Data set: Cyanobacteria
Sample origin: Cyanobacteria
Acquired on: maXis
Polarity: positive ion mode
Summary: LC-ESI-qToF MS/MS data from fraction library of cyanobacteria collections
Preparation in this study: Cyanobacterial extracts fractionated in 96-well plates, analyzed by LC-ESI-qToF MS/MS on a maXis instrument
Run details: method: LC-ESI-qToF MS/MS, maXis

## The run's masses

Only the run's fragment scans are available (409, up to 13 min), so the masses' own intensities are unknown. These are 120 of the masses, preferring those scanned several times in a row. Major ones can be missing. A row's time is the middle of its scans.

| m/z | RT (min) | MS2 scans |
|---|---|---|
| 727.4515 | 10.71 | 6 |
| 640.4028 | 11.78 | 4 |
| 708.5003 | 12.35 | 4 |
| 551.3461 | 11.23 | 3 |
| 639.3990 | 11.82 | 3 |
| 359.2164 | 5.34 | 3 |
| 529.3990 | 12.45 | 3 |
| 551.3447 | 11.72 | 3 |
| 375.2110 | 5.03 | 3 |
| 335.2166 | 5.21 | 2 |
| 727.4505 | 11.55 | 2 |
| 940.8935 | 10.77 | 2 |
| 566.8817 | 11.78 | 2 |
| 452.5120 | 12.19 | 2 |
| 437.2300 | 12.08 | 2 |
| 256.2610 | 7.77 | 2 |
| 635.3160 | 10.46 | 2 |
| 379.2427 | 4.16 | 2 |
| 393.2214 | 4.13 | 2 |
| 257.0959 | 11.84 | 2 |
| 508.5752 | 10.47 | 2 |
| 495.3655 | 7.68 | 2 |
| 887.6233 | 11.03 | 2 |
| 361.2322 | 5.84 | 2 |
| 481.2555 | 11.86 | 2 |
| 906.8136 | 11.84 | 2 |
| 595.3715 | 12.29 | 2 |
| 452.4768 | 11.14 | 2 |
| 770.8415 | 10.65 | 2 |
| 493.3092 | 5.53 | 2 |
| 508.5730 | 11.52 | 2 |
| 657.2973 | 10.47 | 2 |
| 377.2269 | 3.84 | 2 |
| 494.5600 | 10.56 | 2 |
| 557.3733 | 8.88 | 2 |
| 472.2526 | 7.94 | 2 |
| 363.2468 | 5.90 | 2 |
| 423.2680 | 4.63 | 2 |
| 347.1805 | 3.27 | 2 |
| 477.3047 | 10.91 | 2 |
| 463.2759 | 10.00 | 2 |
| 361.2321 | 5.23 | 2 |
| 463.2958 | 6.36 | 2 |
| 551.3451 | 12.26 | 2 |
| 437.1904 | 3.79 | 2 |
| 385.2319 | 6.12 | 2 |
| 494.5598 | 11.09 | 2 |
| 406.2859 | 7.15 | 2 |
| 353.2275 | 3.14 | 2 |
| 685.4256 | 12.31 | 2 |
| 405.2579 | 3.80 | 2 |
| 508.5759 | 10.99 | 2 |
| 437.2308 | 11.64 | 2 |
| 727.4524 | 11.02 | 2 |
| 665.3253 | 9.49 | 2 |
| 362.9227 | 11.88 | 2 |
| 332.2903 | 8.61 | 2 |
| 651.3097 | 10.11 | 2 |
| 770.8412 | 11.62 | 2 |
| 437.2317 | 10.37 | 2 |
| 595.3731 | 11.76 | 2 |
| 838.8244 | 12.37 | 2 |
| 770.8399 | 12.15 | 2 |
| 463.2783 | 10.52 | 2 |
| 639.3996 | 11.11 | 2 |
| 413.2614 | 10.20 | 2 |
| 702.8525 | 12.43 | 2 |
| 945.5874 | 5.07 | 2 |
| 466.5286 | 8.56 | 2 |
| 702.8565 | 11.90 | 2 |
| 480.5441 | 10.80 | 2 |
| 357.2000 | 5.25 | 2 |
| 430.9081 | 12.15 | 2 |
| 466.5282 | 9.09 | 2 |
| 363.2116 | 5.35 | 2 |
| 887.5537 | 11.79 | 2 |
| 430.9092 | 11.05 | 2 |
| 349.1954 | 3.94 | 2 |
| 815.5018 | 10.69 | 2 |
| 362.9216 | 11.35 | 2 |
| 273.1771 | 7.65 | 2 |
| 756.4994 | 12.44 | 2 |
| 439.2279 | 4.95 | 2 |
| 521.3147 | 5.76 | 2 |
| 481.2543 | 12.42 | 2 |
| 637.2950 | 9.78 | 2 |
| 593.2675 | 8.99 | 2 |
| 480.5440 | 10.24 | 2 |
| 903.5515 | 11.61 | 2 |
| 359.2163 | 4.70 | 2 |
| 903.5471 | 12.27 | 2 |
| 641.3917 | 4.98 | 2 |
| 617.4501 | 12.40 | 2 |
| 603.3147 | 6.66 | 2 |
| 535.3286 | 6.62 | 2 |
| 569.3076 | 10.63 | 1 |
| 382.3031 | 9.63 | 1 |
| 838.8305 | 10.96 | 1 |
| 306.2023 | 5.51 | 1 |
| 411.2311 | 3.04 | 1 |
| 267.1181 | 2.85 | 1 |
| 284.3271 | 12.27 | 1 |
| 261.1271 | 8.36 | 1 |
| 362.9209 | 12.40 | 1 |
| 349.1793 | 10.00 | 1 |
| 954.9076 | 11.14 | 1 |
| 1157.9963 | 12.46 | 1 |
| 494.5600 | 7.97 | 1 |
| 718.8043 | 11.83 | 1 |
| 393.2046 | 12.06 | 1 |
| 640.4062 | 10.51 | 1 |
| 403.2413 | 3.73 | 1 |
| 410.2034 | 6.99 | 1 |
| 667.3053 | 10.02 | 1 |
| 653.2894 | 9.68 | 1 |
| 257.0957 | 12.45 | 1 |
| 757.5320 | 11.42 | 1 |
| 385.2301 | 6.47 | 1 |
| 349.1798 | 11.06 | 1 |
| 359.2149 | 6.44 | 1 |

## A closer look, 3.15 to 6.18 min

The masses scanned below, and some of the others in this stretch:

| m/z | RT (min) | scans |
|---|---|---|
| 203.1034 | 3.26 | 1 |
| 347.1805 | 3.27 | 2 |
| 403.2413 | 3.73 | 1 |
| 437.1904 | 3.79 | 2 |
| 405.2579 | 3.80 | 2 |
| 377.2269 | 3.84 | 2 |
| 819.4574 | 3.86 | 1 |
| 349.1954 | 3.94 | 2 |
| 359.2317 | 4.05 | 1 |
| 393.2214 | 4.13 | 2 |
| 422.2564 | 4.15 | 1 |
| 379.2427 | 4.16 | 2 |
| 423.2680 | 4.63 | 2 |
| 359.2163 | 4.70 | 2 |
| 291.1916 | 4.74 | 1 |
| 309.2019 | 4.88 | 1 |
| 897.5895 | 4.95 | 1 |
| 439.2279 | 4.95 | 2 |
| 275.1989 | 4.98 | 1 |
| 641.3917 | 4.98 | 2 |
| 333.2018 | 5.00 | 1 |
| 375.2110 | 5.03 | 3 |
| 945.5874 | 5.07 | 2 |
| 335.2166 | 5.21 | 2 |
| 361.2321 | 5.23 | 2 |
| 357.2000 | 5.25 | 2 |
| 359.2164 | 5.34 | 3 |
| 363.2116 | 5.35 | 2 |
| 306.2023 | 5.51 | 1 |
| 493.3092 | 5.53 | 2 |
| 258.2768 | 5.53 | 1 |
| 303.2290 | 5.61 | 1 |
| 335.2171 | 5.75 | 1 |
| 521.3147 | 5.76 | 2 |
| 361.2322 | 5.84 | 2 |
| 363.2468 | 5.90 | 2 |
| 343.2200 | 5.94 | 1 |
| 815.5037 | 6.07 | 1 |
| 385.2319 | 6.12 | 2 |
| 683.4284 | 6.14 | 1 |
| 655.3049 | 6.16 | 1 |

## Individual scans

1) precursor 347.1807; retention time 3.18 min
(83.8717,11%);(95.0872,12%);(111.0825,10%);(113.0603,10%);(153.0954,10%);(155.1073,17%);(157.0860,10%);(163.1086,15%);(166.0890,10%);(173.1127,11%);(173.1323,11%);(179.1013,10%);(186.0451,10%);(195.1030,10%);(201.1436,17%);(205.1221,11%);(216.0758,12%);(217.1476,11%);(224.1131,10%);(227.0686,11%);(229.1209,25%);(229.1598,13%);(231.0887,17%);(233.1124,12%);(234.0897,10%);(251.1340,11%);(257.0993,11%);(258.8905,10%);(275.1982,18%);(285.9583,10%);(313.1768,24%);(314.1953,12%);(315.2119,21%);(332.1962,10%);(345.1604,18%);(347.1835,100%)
Ion formula probably C18H28NaO5+. This ion alone may not settle the call.

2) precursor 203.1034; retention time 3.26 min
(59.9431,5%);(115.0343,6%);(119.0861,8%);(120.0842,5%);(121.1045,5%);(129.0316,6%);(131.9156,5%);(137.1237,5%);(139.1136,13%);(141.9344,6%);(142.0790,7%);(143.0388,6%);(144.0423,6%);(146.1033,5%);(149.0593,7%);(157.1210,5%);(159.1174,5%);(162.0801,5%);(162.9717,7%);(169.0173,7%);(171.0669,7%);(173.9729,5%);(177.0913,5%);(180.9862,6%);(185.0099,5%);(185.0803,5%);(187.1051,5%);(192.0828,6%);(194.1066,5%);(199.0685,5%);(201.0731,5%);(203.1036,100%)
Ion formula probably C11H16NaO2+. This ion alone may not settle the call.

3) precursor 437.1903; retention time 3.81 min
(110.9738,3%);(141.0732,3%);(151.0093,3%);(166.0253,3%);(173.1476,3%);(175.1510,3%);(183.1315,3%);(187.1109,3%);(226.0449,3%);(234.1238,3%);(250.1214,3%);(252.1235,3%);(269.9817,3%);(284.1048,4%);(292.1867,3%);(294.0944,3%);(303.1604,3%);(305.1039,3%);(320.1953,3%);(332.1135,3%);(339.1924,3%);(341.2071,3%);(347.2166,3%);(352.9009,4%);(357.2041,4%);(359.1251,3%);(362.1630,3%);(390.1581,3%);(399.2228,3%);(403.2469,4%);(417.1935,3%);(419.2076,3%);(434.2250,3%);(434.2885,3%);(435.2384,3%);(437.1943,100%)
Ion formula probably C24H30NaO6+. This ion alone may not settle the call.

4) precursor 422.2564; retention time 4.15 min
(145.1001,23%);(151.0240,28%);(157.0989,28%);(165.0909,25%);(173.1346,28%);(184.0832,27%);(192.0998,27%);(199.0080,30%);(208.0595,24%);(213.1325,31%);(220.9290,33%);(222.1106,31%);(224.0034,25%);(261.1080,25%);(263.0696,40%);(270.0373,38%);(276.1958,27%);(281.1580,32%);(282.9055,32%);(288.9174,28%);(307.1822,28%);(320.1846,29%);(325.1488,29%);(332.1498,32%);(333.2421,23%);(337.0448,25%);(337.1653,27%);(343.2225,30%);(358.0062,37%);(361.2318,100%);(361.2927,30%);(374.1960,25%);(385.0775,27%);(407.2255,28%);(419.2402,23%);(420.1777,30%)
Ion formula probably C21H37NNaO6+. This scan alone may not settle the call. Estimated probability 0.62.
Fragment ions:
- 151.0240 C4H7O6+
- 165.0909 C10H13O2+
- 184.0832 C5H14NO6+
- 261.1080 C13H18NaO4+
- 343.2225 C20H32NaO3+ (CH5NO3 lost)
- 361.2318 C20H34NaO4+ (CH3NO2 lost)

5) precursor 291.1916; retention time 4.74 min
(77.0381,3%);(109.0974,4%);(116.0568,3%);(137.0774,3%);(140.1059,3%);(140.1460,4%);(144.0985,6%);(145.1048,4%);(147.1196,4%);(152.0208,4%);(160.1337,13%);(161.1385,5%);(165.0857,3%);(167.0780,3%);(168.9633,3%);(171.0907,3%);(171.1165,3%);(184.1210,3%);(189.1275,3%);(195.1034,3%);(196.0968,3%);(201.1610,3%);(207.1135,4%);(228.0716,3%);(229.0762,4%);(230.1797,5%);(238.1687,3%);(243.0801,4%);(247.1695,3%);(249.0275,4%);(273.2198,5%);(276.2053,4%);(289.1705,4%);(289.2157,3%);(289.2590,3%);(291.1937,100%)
Ion formula probably C16H28NaO3+. This ion alone may not settle the call.

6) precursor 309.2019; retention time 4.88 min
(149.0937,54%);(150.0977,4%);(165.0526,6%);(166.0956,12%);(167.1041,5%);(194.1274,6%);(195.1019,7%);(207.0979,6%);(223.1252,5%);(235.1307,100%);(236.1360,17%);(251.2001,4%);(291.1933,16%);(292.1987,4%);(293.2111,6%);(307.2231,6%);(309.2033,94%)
Likely formula C16H30O4 ([M+Na]+, ion C16H30NaO4+). Estimated probability 0.86.
Fragment ions:
- 149.0937 C8H14NaO+
- 167.1041 C8H16NaO2+
- 207.0979 C10H16NaO3+
- 235.1307 C12H20NaO3+ (C4H10O lost)
- 291.1933 C16H28NaO3+ (H2O lost)
- 309.2033 C16H30NaO4+ (precursor)

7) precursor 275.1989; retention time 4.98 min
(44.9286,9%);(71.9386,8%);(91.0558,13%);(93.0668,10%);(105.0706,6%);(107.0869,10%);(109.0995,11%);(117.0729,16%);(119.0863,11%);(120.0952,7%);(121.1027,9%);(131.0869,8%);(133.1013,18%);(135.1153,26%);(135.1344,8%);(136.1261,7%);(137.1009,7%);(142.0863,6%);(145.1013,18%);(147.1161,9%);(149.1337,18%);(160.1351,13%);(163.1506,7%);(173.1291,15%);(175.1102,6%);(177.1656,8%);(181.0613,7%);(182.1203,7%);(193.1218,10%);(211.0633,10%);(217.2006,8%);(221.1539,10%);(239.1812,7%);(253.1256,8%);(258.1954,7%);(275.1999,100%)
Ion formula probably C18H27O2+. Estimated probability 0.59.
Fragment ions:
- 91.0558 C7H7+
- 105.0706 C8H9+
- 107.0869 C8H11+
- 109.0995 C8H13+
- 119.0863 C9H11+
- 121.1027 C9H13+
- 131.0869 C10H11+
- 133.1013 C10H13+
- 135.1153 C10H15+
- 145.1013 C11H13+
- 147.1161 C11H15+
- 149.1337 C11H17+
- 175.1102 C12H15O+
- 177.1656 C13H21+ (C5H6O2 lost)
- 193.1218 C12H17O2+ (C6H10 lost)
- 221.1539 C14H21O2+ (C4H6 lost)
- 239.1812 C18H23+ (2 H2O lost)
- 275.1999 C18H27O2+ (precursor)

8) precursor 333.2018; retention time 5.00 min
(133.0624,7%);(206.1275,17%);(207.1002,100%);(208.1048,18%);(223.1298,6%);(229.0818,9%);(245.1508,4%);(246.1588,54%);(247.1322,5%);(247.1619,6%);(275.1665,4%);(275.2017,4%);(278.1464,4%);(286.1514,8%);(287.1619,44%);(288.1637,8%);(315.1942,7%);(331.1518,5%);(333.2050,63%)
Ion formula probably C18H30NaO4+. Estimated probability 0.53.
Candidates for C18H30O4 [M+Na]+, with the chance of each:
- CCC(C)C(=O)CC=CCC1CC1CC(O)C(CC)C(=O)O 0.06
- ketomycolic acid type-3 (XIII'), CCC(C)C(=O)CC1CC1CC=CCC(O)C(CC)C(=O)O 0.05
- not listed 0.89
Fragment ions:
- 133.0624 C7H10NaO+
- 223.1298 C11H20NaO3+
- 275.2017 C18H27O2+
- 287.1619 C16H24NaO3+ (C2H6O lost)
- 315.1942 C18H28NaO3+ (H2O lost)
- 333.2050 C18H30NaO4+ (precursor)

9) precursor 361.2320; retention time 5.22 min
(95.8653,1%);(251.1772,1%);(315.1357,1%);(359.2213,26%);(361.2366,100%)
Ion formula probably C20H34NaO4+. This scan alone may not settle the call.

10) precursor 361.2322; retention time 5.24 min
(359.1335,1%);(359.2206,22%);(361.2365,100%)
Ion formula probably C20H34NaO4+. This scan alone may not settle the call.

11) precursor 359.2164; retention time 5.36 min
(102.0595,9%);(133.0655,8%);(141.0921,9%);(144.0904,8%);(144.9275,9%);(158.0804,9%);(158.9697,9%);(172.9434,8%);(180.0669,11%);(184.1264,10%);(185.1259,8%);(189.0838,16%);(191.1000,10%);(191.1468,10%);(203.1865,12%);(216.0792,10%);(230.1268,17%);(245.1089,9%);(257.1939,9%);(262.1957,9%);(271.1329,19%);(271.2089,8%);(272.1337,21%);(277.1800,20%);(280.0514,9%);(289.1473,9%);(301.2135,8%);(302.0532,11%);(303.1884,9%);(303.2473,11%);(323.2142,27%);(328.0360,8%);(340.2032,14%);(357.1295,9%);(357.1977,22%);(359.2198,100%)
Ion formula probably C20H32NaO4+. This scan alone may not settle the call.

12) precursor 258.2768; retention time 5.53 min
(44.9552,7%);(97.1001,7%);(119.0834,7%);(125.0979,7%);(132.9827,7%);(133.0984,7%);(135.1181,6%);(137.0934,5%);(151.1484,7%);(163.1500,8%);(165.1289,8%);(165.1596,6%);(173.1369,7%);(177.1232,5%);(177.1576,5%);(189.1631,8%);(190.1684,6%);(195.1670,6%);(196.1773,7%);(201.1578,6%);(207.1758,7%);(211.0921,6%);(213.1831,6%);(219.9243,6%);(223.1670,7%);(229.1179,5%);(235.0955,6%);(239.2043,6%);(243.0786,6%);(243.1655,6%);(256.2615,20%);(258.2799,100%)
Ion formula probably C16H36NO+. This scan alone may not settle the call.

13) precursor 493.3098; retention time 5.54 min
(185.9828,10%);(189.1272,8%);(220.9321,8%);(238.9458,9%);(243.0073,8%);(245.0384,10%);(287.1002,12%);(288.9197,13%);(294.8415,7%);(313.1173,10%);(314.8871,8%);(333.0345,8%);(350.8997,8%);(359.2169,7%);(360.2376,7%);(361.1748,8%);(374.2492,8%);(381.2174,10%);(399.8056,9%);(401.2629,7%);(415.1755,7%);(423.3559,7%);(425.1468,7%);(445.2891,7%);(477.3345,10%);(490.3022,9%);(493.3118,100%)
Ion formula C26H46NaO7+; adduct and structure open. This ion alone may not settle the call.

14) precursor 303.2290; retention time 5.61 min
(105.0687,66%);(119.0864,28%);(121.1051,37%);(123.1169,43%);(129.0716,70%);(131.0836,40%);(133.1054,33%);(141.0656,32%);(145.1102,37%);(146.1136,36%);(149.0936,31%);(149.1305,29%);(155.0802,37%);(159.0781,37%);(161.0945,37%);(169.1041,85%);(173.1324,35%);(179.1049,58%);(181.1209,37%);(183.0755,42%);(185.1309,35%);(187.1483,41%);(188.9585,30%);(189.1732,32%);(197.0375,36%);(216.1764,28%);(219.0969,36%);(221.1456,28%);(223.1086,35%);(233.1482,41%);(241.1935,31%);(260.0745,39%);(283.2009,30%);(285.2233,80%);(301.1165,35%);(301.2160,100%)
Ion formula probably C20H31O2+.

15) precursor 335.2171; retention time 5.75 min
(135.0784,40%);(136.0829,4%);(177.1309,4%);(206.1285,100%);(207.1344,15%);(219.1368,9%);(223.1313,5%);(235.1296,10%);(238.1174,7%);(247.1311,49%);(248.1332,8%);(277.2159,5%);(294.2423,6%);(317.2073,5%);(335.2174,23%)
Likely formula C18H32O4 ([M+Na]+, ion C18H32NaO4+). Estimated probability 0.73.
Fragment ions:
- 135.0784 C7H12NaO+
- 219.1368 C12H20NaO2+
- 235.1296 C12H20NaO3+
- 247.1311 C13H20NaO3+ (C5H12O lost)
- 317.2073 C18H30NaO3+ (H2O lost)
- 335.2174 C18H32NaO4+ (precursor)

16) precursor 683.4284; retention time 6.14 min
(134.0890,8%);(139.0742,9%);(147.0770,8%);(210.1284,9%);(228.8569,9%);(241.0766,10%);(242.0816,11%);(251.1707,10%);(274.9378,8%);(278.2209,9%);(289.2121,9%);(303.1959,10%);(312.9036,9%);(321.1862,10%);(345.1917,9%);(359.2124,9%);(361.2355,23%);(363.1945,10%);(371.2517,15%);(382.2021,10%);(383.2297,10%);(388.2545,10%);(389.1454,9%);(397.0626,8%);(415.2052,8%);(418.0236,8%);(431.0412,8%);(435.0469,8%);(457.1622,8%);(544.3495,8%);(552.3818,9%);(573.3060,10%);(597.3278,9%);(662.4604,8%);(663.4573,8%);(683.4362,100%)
Ion formula probably C35H64NaO11+. This ion alone may not settle the call.

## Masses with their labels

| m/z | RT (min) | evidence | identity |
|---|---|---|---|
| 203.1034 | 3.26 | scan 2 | tentatively C11H16NaO2+ |
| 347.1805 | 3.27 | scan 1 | tentatively C18H28NaO5+ |
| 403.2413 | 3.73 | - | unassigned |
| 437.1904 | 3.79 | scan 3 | tentatively C24H30NaO6+ |
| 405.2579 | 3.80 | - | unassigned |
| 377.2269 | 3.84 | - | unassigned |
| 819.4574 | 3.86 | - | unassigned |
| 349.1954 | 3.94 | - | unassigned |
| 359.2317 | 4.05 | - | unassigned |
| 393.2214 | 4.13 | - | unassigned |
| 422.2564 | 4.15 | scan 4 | tentatively C21H37NNaO6+ |
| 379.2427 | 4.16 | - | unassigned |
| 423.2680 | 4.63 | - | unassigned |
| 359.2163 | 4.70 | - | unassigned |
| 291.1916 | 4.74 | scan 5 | tentatively C16H28NaO3+ |
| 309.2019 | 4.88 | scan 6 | probably C16H30O4 [M+Na]+ |
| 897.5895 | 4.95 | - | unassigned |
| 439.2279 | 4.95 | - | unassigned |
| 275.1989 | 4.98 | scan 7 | tentatively C18H27O2+ |
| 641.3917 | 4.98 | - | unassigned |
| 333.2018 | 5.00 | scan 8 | tentatively C18H30NaO4+ |
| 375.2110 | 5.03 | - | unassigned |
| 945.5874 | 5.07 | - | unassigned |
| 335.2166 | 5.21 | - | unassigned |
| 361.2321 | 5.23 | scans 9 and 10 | tentatively C20H34NaO4+ |
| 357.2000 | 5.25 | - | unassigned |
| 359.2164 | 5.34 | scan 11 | tentatively C20H32NaO4+ |
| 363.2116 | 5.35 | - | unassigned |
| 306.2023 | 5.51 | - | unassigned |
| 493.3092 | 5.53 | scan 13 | probably C26H46NaO7+ |
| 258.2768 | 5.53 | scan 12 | tentatively C16H36NO+ |
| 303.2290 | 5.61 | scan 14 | tentatively C20H31O2+ |
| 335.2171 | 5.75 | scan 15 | probably C18H32O4 [M+Na]+ |
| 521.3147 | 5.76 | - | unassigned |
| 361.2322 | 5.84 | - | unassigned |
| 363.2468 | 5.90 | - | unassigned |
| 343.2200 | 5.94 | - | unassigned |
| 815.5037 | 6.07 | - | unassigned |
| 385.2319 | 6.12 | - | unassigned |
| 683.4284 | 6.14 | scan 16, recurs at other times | tentatively C35H64NaO11+ (perhaps background, or a peak's tail) |
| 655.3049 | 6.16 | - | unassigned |